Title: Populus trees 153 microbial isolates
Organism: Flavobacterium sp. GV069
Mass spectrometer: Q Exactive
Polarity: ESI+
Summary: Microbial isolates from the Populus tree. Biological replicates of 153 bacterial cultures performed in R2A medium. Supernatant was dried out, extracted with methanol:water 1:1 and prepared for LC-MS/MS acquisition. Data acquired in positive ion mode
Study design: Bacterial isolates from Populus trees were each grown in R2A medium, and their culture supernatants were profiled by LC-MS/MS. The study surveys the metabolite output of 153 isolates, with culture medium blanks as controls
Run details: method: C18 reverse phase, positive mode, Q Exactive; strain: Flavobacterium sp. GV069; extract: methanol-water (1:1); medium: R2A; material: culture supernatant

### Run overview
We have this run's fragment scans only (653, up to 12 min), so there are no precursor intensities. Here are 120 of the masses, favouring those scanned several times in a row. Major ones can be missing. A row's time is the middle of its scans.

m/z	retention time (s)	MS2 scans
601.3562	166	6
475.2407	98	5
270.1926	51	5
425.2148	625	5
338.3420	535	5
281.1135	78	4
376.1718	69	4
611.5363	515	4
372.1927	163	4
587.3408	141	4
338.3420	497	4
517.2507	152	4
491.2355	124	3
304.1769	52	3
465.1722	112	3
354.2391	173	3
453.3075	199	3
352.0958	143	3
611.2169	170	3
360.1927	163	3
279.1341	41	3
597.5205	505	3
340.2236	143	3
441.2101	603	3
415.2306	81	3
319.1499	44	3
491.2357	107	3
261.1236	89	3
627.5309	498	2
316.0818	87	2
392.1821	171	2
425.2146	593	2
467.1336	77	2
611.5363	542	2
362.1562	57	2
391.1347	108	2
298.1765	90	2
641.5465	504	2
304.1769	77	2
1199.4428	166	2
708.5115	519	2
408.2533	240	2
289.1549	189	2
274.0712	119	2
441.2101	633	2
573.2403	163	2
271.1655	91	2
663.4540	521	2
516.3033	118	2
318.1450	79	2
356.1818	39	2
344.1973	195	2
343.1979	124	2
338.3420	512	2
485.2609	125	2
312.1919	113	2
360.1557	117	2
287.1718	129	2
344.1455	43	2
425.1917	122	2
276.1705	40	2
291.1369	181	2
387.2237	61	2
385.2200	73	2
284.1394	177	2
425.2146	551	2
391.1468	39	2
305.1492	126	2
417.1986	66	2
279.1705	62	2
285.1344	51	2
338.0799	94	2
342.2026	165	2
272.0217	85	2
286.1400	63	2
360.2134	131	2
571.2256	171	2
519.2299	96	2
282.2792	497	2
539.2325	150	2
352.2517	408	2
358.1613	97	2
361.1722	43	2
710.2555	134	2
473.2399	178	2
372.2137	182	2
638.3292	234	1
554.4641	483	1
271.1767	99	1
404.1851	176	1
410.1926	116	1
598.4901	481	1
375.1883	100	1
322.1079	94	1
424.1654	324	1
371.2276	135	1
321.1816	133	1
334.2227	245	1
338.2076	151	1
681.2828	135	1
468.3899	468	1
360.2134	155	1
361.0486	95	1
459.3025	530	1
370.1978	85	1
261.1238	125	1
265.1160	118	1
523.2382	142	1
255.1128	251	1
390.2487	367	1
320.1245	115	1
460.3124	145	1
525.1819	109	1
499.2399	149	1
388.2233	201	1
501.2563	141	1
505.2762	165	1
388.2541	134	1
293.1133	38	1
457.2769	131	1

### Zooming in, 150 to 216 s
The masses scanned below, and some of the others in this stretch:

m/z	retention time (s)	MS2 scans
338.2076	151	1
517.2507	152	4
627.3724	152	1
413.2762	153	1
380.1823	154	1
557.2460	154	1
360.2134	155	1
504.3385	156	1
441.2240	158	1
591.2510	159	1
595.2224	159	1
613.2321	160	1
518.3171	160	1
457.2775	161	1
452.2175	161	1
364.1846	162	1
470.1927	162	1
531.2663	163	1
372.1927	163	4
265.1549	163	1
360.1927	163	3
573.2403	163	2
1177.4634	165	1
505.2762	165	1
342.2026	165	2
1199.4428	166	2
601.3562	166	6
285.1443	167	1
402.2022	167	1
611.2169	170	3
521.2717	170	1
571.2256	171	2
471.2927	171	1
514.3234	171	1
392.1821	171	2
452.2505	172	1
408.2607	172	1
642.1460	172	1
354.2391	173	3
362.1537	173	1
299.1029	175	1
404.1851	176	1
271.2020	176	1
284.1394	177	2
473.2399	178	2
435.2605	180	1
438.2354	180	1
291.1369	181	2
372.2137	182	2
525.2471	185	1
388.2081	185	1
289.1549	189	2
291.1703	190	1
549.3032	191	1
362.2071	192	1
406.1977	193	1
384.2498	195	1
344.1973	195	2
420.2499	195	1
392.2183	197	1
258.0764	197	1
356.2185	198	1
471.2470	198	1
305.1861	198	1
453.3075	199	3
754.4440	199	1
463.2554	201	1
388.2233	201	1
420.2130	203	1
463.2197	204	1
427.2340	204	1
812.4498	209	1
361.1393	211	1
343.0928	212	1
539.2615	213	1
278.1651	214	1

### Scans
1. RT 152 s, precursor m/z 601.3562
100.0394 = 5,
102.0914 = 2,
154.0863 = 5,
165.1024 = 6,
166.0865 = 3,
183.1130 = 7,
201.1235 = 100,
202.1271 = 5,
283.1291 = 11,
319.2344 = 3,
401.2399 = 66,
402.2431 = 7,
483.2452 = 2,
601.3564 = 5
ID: [M+H]+, C27H48N6O9, O=C1CCC(=O)N(O)CCCCCNC(=O)CCC(=O)N(O)CCCCCNC(=O)CCC(=O)N(O)CCCCCN1, deferrioxamine E [level 2]. Belongs to Phenylpropanoids and polyketides / Macrolactams.
Peak formulas, by exact mass: 100.0394 C4H6NO2+ | 102.0914 C5H12NO+ | 154.0863 C8H12NO2+ | 165.1024 C9H13N2O+ | 166.0865 C9H12NO2+ | 183.1130 C9H15N2O2+ | 201.1235 C9H17N2O3+ | 283.1291 C13H19N2O5+ | 319.2344 C14H31N4O4+ | 401.2399 C18H33N4O6+ | 483.2452 C22H35N4O8+ | 601.3564 C27H49N6O9+ (precursor)

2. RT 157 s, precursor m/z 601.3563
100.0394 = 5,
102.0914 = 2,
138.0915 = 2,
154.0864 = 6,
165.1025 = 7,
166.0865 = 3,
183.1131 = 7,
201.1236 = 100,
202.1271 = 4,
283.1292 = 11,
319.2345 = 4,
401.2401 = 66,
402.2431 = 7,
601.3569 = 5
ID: C27H48N6O9, seen as [M+H]+. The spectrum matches deferrioxamine E, O=C1CCC(=O)N(O)CCCCCNC(=O)CCC(=O)N(O)CCCCCNC(=O)CCC(=O)N(O)CCCCCN1 (MSI level 2).
Peak formulas, by exact mass: 100.0394 C4H6NO2+ | 102.0914 C5H12NO+ | 138.0915 C8H12NO+ | 154.0864 C8H12NO2+ | 165.1025 C9H13N2O+ | 166.0865 C9H12NO2+ | 183.1131 C9H15N2O2+ | 201.1236 C9H17N2O3+ | 283.1292 C13H19N2O5+ | 319.2345 C14H31N4O4+ | 401.2401 C18H33N4O6+ | 601.3569 C27H49N6O9+ (precursor)

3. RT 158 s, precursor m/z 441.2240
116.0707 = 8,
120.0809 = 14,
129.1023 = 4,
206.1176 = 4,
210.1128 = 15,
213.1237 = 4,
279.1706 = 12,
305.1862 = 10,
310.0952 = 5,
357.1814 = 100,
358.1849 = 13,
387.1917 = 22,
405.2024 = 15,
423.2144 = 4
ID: Ion formula probably C21H33N2O8+.
Peak formulas, by exact mass: 116.0707 C5H10NO2+ | 120.0809 C8H10N+ | 206.1176 C12H16NO2+ | 210.1128 C11H16NO3+ | 213.1237 C10H17N2O3+ | 279.1706 C15H23N2O3+ | 305.1862 C17H25N2O3+ | 357.1814 C20H25N2O4+ | 387.1917 C21H27N2O5+ loss of 3 H2O | 405.2024 C21H29N2O6+ loss of 2 H2O

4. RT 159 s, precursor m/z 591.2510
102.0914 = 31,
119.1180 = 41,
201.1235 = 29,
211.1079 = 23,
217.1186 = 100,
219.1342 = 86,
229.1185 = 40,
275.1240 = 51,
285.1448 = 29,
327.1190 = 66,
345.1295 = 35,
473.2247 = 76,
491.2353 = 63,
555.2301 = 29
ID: Likely formula C24H38N4O13 ([M+H]+, ion C24H39N4O13+).
Peak formulas, by exact mass: 102.0914 C5H12NO+ | 119.1180 C5H15N2O+ | 201.1235 C9H17N2O3+ | 211.1079 C10H15N2O3+ | 217.1186 C9H17N2O4+ | 219.1342 C9H19N2O4+ | 229.1185 C10H17N2O4+ | 275.1240 C11H19N2O6+ | 285.1448 C13H21N2O5+ | 327.1190 C14H19N2O7+ | 345.1295 C14H21N2O8+ | 491.2353 C20H35N4O10+ | 555.2301 C24H35N4O11+ loss of 2 H2O

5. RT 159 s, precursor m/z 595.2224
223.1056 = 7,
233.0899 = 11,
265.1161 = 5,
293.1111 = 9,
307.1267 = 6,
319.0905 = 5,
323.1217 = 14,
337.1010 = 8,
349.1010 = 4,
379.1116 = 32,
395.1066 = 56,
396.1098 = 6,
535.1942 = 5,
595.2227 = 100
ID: Likely formula C24H36N4O12 ([M+Na]+, ion C24H36N4NaO12+).
Peak formulas, by exact mass: 223.1056 C9H16N2NaO3+ | 233.0899 C10H14N2NaO3+ | 265.1161 C11H18N2NaO4+ | 293.1111 C12H18N2NaO5+ | 307.1267 C13H20N2NaO5+ | 319.0905 C13H16N2NaO6+ | 323.1217 C13H20N2NaO6+ | 337.1010 C13H18N2NaO7+ | 349.1010 C14H18N2NaO7+ | 379.1116 C15H20N2NaO8+ | 395.1066 C15H20N2NaO9+ | 595.2227 C24H36N4NaO12+ (precursor)

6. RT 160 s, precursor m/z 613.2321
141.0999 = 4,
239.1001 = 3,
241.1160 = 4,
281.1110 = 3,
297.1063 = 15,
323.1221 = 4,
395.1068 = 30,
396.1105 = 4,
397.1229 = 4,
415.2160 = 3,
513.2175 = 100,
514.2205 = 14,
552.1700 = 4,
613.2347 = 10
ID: Elutes with scan 4, and the two masses fit one molecule, C24H38N4O13, as [M+H]+ there and [M+Na]+ here. That would make the ion C24H38N4NaO13+.
Chance of each structure for C24H38N4O13 [M+Na]+: 13% O=C(O)C=CC(=O)N(O)CCCCCNC(=O)CC(O)(CC(=O)NCCCCCN(O)C(=O)CCC(=O)O)C(=O)O (in silico) | 87% none of these
Peak formulas, by exact mass: 241.1160 C9H18N2NaO4+ | 297.1063 C11H18N2NaO6+ | 323.1221 C13H20N2NaO6+ | 395.1068 C15H20N2NaO9+ | 513.2175 C20H34N4NaO10+ | 613.2347 C24H38N4NaO13+ (precursor)

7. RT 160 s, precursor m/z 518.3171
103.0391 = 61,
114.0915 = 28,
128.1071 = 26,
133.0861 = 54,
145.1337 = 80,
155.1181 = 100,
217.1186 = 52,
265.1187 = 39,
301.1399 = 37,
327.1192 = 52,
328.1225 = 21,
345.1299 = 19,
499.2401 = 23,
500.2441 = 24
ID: Ion formula C22H48NO12+; adduct and structure open. A better scan would help confirm this. Some main peaks are unassigned, so the spectrum may be mixed.

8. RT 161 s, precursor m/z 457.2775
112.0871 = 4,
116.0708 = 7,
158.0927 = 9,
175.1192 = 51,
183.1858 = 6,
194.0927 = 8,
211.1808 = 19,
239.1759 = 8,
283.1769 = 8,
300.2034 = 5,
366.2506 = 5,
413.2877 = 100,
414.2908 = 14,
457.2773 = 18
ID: Ranked ion formulas (unconfirmed): C20H37N6O6+ 0.30. Mass differences fit CO2 to 413.2877. By mass alone: 158.0927 C6H12N3O2+, 116.0708 C5H10NO2+.

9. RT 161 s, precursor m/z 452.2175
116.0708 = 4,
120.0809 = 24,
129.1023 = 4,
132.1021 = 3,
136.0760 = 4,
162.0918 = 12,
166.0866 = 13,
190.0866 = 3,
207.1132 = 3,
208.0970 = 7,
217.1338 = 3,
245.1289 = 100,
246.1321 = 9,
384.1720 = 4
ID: Ion formula probably C25H30N3O5+.
Peak formulas, by exact mass: 120.0809 C8H10N+ | 136.0760 C8H10NO+ | 162.0918 C10H12NO+ | 166.0866 C9H12NO2+ | 208.0970 C11H14NO3+ | 245.1289 C14H17N2O2+

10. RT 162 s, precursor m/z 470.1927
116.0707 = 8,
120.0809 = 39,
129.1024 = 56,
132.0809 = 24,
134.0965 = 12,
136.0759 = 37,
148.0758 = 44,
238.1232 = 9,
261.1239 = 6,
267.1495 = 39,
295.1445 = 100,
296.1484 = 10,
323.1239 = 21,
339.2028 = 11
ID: Likely formula C24H27N3O7 ([M+H]+, ion C24H28N3O7+).
Peak formulas, by exact mass: 116.0707 C5H10NO2+ | 120.0809 C8H10N+ | 129.1024 C6H13N2O+ | 132.0809 C9H10N+ | 134.0965 C9H12N+ | 136.0759 C8H10NO+ | 148.0758 C9H10NO+ | 238.1232 C16H16NO+ | 261.1239 C14H17N2O3+ | 267.1495 C17H19N2O+ | 295.1445 C18H19N2O2+ | 323.1239 C15H19N2O6+

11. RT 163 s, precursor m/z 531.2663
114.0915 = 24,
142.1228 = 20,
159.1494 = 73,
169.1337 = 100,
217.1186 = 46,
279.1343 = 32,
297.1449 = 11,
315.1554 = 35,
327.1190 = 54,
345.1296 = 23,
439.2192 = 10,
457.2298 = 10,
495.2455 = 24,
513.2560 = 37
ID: Likely formula C23H38N4O10 ([M+H]+, ion C23H39N4O10+).
Peak formulas, by exact mass: 114.0915 C6H12NO+ | 142.1228 C8H16NO+ | 159.1494 C8H19N2O+ | 169.1337 C9H17N2O+ | 217.1186 C9H17N2O4+ | 279.1343 C14H19N2O4+ | 297.1449 C14H21N2O5+ | 315.1554 C14H23N2O6+ | 327.1190 C14H19N2O7+ | 345.1296 C14H21N2O8+ | 439.2192 C20H31N4O7+ loss of C3H8O3 | 457.2298 C20H33N4O8+ loss of C3H6O2 | 495.2455 C23H35N4O8+ loss of 2 H2O | 513.2560 C23H37N4O9+ loss of H2O

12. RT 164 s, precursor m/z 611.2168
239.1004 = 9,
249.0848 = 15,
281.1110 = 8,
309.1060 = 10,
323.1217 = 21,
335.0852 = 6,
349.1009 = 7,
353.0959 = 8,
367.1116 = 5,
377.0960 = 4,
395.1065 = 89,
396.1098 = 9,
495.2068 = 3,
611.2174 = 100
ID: Likely formula C24H36N4O13 ([M+Na]+, ion C24H36N4NaO13+).
Peak formulas, by exact mass: 239.1004 C9H16N2NaO4+ | 249.0848 C10H14N2NaO4+ | 281.1110 C11H18N2NaO5+ | 309.1060 C12H18N2NaO6+ | 323.1217 C13H20N2NaO6+ | 335.0852 C13H16N2NaO7+ | 349.1009 C14H18N2NaO7+ | 353.0959 C13H18N2NaO8+ | 367.1116 C14H20N2NaO8+ | 377.0960 C15H18N2NaO8+ | 395.1065 C15H20N2NaO9+ | 611.2174 C24H36N4NaO13+ (precursor)

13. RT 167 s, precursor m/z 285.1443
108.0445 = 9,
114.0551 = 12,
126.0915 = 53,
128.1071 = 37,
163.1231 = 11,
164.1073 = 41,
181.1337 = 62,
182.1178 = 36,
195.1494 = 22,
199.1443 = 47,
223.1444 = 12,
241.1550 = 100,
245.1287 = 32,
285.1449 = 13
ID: Ion formula C13H21N2O5+; adduct and structure open.
Peak formulas, by exact mass: 108.0445 C6H6NO+ | 114.0551 C5H8NO2+ | 126.0915 C7H12NO+ | 128.1071 C7H14NO+ | 163.1231 C10H15N2+ | 164.1073 C10H14NO+ | 181.1337 C10H17N2O+ | 182.1178 C10H16NO2+ | 195.1494 C11H19N2O+ loss of C2H2O4 | 199.1443 C10H19N2O2+ loss of C3H2O3 | 223.1444 C12H19N2O2+ loss of CH2O3 | 241.1550 C12H21N2O3+ loss of CO2 | 285.1449 C13H21N2O5+ (precursor)

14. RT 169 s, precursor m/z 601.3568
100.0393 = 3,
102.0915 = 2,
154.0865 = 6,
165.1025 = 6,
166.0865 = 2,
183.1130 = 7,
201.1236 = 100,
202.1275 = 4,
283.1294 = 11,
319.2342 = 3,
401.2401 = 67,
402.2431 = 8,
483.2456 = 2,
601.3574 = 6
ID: deferrioxamine E, C27H48N6O9, [M+H]+, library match (level 2). SMILES O=C1CCC(=O)N(O)CCCCCNC(=O)CCC(=O)N(O)CCCCCNC(=O)CCC(=O)N(O)CCCCCN1.
Peak formulas, by exact mass: 100.0393 C4H6NO2+ | 102.0915 C5H12NO+ | 154.0865 C8H12NO2+ | 165.1025 C9H13N2O+ | 166.0865 C9H12NO2+ | 183.1130 C9H15N2O2+ | 201.1236 C9H17N2O3+ | 283.1294 C13H19N2O5+ | 319.2342 C14H31N4O4+ | 401.2401 C18H33N4O6+ | 483.2456 C22H35N4O8+ | 601.3574 C27H49N6O9+ (precursor)

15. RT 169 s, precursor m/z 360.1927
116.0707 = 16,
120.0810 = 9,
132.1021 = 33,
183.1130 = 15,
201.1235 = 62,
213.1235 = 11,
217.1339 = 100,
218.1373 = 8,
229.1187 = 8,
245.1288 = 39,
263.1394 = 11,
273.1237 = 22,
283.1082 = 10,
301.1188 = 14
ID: Likely formula C19H25N3O4 ([M+H]+, ion C19H26N3O4+).
Chance of each structure for C19H25N3O4 [M+H]+: 46% Pro-Phe-Pro, O=C(NC(Cc1ccccc1)C(=O)N1CCCC1C(=O)O)C1CCCN1 | 19% Phe-Pro-Pro, NC(Cc1ccccc1)C(=O)N1CCCC1C(=O)N1CCCC1C(=O)O | 35% none of these
Peak formulas, by exact mass: 116.0707 C5H10NO2+ | 120.0810 C8H10N+ | 132.1021 C6H14NO2+ | 183.1130 C9H15N2O2+ | 201.1235 C9H17N2O3+ | 213.1235 C10H17N2O3+ | 217.1339 C13H17N2O+ | 229.1187 C10H17N2O4+ | 245.1288 C14H17N2O2+ | 263.1394 C14H19N2O3+ loss of C5H7NO | 273.1237 C15H17N2O3+ loss of C4H9NO | 283.1082 C16H15N2O3+ | 301.1188 C16H17N2O4+ loss of C3H9N

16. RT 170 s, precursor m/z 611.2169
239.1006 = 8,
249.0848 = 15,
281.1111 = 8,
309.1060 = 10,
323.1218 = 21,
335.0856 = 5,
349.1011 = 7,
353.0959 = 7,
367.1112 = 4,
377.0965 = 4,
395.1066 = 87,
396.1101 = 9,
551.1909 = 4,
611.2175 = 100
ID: Likely formula C24H36N4O13 ([M+Na]+, ion C24H36N4NaO13+).
Peak formulas, by exact mass: 239.1006 C9H16N2NaO4+ | 249.0848 C10H14N2NaO4+ | 281.1111 C11H18N2NaO5+ | 309.1060 C12H18N2NaO6+ | 323.1218 C13H20N2NaO6+ | 335.0856 C13H16N2NaO7+ | 349.1011 C14H18N2NaO7+ | 353.0959 C13H18N2NaO8+ | 367.1112 C14H20N2NaO8+ | 377.0965 C15H18N2NaO8+ | 395.1066 C15H20N2NaO9+ | 611.2175 C24H36N4NaO13+ (precursor)

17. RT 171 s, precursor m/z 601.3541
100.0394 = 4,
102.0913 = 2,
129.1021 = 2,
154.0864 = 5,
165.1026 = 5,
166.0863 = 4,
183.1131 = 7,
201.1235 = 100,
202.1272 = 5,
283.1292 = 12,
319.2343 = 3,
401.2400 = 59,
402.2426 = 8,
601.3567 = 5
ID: [M+H]+, C27H48N6O9, O=C1CCC(=O)N(O)CCCCCNC(=O)CCC(=O)N(O)CCCCCNC(=O)CCC(=O)N(O)CCCCCN1, deferrioxamine E [level 2]. Class: Phenylpropanoids and polyketides / Macrolactams.
Peak formulas, by exact mass: 100.0394 C4H6NO2+ | 102.0913 C5H12NO+ | 154.0864 C8H12NO2+ | 165.1026 C9H13N2O+ | 166.0863 C9H12NO2+ | 183.1131 C9H15N2O2+ | 201.1235 C9H17N2O3+ | 283.1292 C13H19N2O5+ | 319.2343 C14H31N4O4+ | 401.2400 C18H33N4O6+ | 601.3567 C27H49N6O9+ (precursor)

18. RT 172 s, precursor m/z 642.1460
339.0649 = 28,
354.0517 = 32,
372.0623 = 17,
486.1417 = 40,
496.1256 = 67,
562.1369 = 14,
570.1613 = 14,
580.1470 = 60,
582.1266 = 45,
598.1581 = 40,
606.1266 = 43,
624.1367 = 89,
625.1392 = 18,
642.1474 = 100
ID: C30H19F3N9O5+ fits the precursor's mass; [M+H]+ of C30H18F3N9O5. Structure not assigned.
Peak formulas, by exact mass: 562.1369 C29H15F3N9O+ loss of CH4O4 | 570.1613 C28H19F3N9O2+ loss of C2O3 | 580.1470 C29H17F3N9O2+ loss of CH2O3 | 598.1581 C29H19F3N9O3+ loss of CO2 | 606.1266 C30H15F3N9O3+ loss of 2 H2O | 624.1367 C30H17F3N9O4+ loss of H2O | 642.1474 C30H19F3N9O5+ (precursor)

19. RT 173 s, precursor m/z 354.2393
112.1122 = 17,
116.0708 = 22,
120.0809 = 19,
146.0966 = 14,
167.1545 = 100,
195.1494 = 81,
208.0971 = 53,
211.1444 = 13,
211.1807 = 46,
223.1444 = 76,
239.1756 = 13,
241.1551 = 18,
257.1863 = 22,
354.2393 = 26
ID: Likely formula C18H31N3O4 ([M+H]+, ion C18H32N3O4+).
Peak formulas, by exact mass: 112.1122 C7H14N+ | 116.0708 C5H10NO2+ | 120.0809 C8H10N+ | 146.0966 C10H12N+ | 167.1545 C10H19N2+ | 195.1494 C11H19N2O+ | 208.0971 C11H14NO3+ | 211.1444 C11H19N2O2+ | 211.1807 C12H23N2O+ | 223.1444 C12H19N2O2+ | 239.1756 C13H23N2O2+ | 241.1551 C12H21N2O3+ | 257.1863 C13H25N2O3+ loss of C5H7NO | 354.2393 C18H32N3O4+ (precursor)

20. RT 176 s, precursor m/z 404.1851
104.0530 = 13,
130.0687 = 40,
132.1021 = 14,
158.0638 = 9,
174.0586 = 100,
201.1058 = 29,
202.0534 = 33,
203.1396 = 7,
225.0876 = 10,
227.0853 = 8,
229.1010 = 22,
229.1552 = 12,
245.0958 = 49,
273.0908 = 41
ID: Likely formula C17H29N3O6S ([M+H]+, ion C17H30N3O6S+). Likely class: Carboxylic acids and derivatives.
Peak formulas, by exact mass: 104.0530 C4H10NS+ | 130.0687 C6H12NS+ | 132.1021 C6H14NO2+ | 158.0638 C7H12NOS+ | 174.0586 C7H12NO2S+ | 201.1058 C9H17N2OS+ | 202.0534 C8H12NO3S+ | 203.1396 C9H19N2O3+ | 225.0876 C10H13N2O4+ | 227.0853 C10H15N2O2S+ | 229.1010 C10H17N2O2S+ | 229.1552 C11H21N2O3+ | 245.0958 C10H17N2O3S+ | 273.0908 C11H17N2O4S+

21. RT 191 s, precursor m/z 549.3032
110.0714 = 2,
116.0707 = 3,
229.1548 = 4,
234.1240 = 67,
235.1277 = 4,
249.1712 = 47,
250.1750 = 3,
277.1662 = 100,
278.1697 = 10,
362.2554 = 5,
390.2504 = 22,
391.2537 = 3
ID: Ion formula probably C26H41N6O7+. A better scan would help confirm this.
Peak formulas, by exact mass: 229.1548 C11H21N2O3+ | 234.1240 C12H16N3O2+ | 249.1712 C13H21N4O+ | 277.1662 C14H21N4O2+ | 362.2554 C19H32N5O2+ | 390.2504 C20H32N5O3+

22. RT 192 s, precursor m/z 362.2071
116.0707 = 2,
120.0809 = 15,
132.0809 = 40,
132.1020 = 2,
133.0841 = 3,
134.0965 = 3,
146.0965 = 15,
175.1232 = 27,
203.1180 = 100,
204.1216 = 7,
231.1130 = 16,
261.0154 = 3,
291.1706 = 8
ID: Likely formula C19H27N3O4 ([M+H]+, ion C19H28N3O4+).
Peak formulas, by exact mass: 120.0809 C8H10N+ | 132.0809 C9H10N+ | 146.0965 C10H12N+ | 175.1232 C11H15N2+ | 203.1180 C12H15N2O+ | 231.1130 C13H15N2O2+ | 291.1706 C16H23N2O3+ loss of C3H5NO

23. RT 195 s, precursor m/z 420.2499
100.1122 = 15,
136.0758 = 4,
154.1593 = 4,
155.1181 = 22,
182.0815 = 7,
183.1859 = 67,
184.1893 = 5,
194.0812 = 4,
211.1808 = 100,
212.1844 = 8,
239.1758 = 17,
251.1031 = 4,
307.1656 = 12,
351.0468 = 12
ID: Ion formula probably C22H34N3O5+.
Peak formulas, by exact mass: 100.1122 C6H14N+ | 154.1593 C10H20N+ | 155.1181 C8H15N2O+ | 182.0815 C9H12NO3+ | 183.1859 C11H23N2+ | 211.1808 C12H23N2O+ | 239.1758 C13H23N2O2+ | 307.1656 C16H23N2O4+

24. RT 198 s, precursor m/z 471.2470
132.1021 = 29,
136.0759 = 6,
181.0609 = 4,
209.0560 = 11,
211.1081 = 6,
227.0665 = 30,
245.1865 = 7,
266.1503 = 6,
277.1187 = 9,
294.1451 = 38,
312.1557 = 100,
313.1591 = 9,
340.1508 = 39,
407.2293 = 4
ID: Ion formula probably C21H35N4O8+.
Peak formulas, by exact mass: 132.1021 C6H14NO2+ | 136.0759 C8H10NO+ | 209.0560 C9H9N2O4+ | 211.1081 C10H15N2O3+ | 227.0665 C9H11N2O5+ | 245.1865 C12H25N2O3+ | 266.1503 C13H20N3O3+ | 277.1187 C14H17N2O4+ | 294.1451 C14H20N3O4+ | 312.1557 C14H22N3O5+ | 340.1508 C15H22N3O6+ | 407.2293 C20H31N4O5+ loss of CH2O2 + H2O

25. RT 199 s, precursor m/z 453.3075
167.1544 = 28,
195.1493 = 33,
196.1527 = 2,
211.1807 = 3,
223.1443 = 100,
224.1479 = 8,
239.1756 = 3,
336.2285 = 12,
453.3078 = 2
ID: Likely formula C23H40N4O5 ([M+H]+, ion C23H41N4O5+).
Peak formulas, by exact mass: 167.1544 C10H19N2+ | 195.1493 C11H19N2O+ | 223.1443 C12H19N2O2+ | 336.2285 C18H30N3O3+ | 453.3078 C23H41N4O5+ (precursor)

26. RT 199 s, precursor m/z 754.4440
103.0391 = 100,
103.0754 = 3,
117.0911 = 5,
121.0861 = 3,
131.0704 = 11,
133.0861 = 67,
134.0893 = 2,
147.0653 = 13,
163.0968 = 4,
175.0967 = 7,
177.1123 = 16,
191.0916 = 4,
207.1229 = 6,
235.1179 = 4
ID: Likely formula C32H64O18 ([M+NH4]+, ion C32H68NO18+).
Peak formulas, by exact mass: 103.0391 C4H7O3+ | 117.0911 C6H13O2+ | 131.0704 C6H11O3+ | 133.0861 C6H13O3+ | 147.0653 C6H11O4+ | 163.0968 C7H15O4+ | 175.0967 C8H15O4+ | 177.1123 C8H17O4+ | 207.1229 C9H19O5+

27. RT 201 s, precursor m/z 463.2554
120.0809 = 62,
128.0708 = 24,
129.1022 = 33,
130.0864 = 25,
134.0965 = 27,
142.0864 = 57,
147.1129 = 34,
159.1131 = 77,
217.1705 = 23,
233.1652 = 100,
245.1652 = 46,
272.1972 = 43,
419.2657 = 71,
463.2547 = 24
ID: Ion formula probably C23H35N4O6+. This ion alone may not settle the call.
Peak formulas, by exact mass: 120.0809 C8H10N+ | 128.0708 C6H10NO2+ | 129.1022 C6H13N2O+ | 130.0864 C6H12NO2+ | 134.0965 C9H12N+ | 142.0864 C7H12NO2+ | 147.1129 C6H15N2O2+ | 159.1131 C7H15N2O2+ | 217.1705 C14H21N2+ | 233.1652 C14H21N2O+ | 245.1652 C15H21N2O+ | 272.1972 C13H26N3O3+ | 419.2657 C22H35N4O4+ loss of CO2 | 463.2547 C23H35N4O6+ (precursor)

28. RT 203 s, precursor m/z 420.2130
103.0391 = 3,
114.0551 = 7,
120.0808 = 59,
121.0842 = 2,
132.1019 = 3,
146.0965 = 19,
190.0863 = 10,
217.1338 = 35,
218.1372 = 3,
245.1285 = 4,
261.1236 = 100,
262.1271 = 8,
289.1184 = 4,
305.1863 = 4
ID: Likely formula C21H29N3O6 ([M+H]+, ion C21H30N3O6+).
Peak formulas, by exact mass: 114.0551 C5H8NO2+ | 120.0808 C8H10N+ | 146.0965 C10H12N+ | 190.0863 C11H12NO2+ | 217.1338 C13H17N2O+ | 245.1285 C14H17N2O2+ | 261.1236 C14H17N2O3+

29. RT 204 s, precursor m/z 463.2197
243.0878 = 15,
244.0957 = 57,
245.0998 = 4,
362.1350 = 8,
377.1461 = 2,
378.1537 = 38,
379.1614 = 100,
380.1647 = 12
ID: Ranked ion formulas (unconfirmed): C22H31N4O7+ 0.11.

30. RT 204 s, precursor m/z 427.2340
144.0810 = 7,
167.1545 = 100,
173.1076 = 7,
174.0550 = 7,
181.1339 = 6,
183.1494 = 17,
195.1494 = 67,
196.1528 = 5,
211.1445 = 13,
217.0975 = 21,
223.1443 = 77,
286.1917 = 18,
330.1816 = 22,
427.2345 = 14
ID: Ion formula probably C23H31N4O4+.
Peak formulas, by exact mass: 144.0810 C10H10N+ | 167.1545 C10H19N2+ | 173.1076 C11H13N2+ | 174.0550 C10H8NO2+ | 181.1339 C10H17N2O+ | 183.1494 C10H19N2O+ | 195.1494 C11H19N2O+ | 211.1445 C11H19N2O2+ | 217.0975 C12H13N2O2+ | 223.1443 C12H19N2O2+ | 286.1917 C17H24N3O+ | 330.1816 C18H24N3O3+ loss of C5H7NO | 427.2345 C23H31N4O4+ (precursor)

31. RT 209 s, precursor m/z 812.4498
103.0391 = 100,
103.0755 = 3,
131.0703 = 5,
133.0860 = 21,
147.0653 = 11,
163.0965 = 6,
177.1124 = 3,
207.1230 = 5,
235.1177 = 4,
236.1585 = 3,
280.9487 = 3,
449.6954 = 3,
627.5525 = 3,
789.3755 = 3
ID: By mass alone: 163.0965 C7H15O4+, 147.0653 C6H11O4+, 133.0860 C6H13O3+, 131.0703 C6H11O3+, 103.0391 C4H7O3+. Often a marker: 133.0860 (polyethylene glycol unit); isomers are possible.

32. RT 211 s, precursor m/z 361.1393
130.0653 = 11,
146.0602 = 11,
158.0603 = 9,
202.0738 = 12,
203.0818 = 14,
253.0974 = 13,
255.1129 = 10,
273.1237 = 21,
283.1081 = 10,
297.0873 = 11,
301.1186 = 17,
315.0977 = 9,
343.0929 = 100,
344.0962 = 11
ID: Likely formula C18H20N2O6 ([M+H]+, ion C18H21N2O6+).
Peak formulas, by exact mass: 130.0653 C9H8N+ | 146.0602 C9H8NO+ | 158.0603 C10H8NO+ | 202.0738 C11H10N2O2+• | 203.0818 C11H11N2O2+ | 253.0974 C15H13N2O2+ | 255.1129 C15H15N2O2+ | 273.1237 C15H17N2O3+ loss of C3H4O3 | 283.1081 C16H15N2O3+ loss of C2H6O3 | 297.0873 C16H13N2O4+ | 301.1186 C16H17N2O4+ loss of C2H4O2 | 315.0977 C16H15N2O5+ loss of C2H6O

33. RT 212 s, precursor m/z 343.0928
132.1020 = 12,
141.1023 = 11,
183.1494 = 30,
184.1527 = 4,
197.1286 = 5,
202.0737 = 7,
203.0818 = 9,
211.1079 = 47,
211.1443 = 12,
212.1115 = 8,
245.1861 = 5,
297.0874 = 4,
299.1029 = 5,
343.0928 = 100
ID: Likely metal adduct ion.

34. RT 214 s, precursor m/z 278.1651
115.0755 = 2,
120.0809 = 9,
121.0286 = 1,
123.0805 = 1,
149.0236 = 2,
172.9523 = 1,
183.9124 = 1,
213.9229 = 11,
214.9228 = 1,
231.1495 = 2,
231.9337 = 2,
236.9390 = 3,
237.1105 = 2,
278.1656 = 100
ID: By mass alone: 120.0809 C8H10N+, 115.0755 C6H11O2+. Often a marker: 120.0809 (phenylalanine immonium); isomers are possible.

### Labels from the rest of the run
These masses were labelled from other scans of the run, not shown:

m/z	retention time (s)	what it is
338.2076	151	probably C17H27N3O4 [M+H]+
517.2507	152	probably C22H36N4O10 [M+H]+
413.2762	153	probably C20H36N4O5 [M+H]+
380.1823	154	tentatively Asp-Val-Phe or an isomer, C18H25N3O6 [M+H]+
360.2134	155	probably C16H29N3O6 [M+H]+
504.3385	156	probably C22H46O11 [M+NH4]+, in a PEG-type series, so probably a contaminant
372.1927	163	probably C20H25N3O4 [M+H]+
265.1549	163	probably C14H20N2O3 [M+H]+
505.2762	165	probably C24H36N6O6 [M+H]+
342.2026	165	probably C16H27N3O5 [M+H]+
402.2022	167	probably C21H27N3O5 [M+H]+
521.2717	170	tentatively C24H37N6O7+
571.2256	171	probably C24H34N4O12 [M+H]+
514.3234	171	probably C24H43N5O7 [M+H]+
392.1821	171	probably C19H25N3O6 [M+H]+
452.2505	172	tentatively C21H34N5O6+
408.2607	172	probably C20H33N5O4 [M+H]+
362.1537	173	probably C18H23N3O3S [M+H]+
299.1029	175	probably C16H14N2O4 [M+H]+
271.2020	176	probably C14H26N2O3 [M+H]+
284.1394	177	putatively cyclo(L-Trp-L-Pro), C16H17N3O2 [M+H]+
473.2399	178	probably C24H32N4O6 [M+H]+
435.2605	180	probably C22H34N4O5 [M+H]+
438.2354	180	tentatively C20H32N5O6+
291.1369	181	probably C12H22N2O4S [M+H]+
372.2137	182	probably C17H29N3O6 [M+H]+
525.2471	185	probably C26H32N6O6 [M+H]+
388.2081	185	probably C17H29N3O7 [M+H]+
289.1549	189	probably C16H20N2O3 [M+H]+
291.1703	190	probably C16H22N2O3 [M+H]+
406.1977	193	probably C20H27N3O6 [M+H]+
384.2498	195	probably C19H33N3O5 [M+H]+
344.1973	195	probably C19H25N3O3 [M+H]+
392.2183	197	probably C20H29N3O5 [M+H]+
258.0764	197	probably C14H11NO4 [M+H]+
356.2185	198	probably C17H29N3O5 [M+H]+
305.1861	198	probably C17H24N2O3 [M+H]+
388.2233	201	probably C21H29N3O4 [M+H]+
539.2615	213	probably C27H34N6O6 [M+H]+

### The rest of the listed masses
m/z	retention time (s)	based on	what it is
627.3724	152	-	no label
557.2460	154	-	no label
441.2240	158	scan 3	tentatively C21H33N2O8+
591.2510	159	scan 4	probably C24H38N4O13 [M+H]+
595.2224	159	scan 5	probably C24H36N4O12 [M+Na]+
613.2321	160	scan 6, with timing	probably [M+Na]+ of the molecule that gives 591.2510 (C24H38N4O13)
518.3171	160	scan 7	probably C22H48NO12+ (the spectrum may be mixed)
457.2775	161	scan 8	no label
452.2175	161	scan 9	tentatively C25H30N3O5+
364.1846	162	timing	probably [M+Na]+ of the molecule that gives 342.2026 (C16H27N3O5)
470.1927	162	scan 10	probably C24H27N3O7 [M+H]+
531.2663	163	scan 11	probably C23H38N4O10 [M+H]+
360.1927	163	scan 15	probably C19H25N3O4 [M+H]+
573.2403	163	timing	probably [M+H-H2O]+ of the molecule that gives 591.2510 (C24H38N4O13)
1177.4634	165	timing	probably [2M+H]+ of the molecule that gives 611.2169 (C24H36N4O13)
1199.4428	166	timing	probably [2M+Na]+ of the molecule that gives 611.2169 (C24H36N4O13)
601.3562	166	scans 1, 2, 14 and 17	putatively deferrioxamine E, C27H48N6O9 [M+H]+
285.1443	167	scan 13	C13H21N2O5+
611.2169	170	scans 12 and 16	probably C24H36N4O13 [M+Na]+
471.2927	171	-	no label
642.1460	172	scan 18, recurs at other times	probably C30H18F3N9O5 [M+H]+ (perhaps background, or a peak's tail)
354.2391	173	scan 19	probably C18H31N3O4 [M+H]+
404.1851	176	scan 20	probably C17H29N3O6S [M+H]+
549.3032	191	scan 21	tentatively C26H41N6O7+
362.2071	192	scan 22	probably C19H27N3O4 [M+H]+
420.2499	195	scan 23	tentatively C22H34N3O5+
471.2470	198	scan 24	tentatively C21H35N4O8+
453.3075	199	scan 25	probably C23H40N4O5 [M+H]+
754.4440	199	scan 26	probably C32H64O18 [M+NH4]+
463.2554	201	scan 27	tentatively C23H35N4O6+
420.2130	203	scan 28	probably C21H29N3O6 [M+H]+
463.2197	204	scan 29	no label
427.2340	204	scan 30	tentatively C23H31N4O4+
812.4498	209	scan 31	no label
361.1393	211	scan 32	probably C18H20N2O6 [M+H]+
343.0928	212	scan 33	probably a metal adduct ion
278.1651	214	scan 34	no label

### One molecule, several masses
- At 159 s, 3 masses probably come from one molecule, C24H38N4O13: 591.2510 [M+H]+, 613.2321 [M+Na]+ and 573.2403 [M+H-H2O]+.
- At 165 s, 2 masses probably come from one molecule, C16H27N3O5: 342.2026 [M+H]+ and 364.1846 [M+Na]+.
- At 170 s, 3 masses probably come from one molecule, C24H36N4O13: 611.2169 [M+Na]+, 1177.4634 [2M+H]+ and 1199.4428 [2M+Na]+.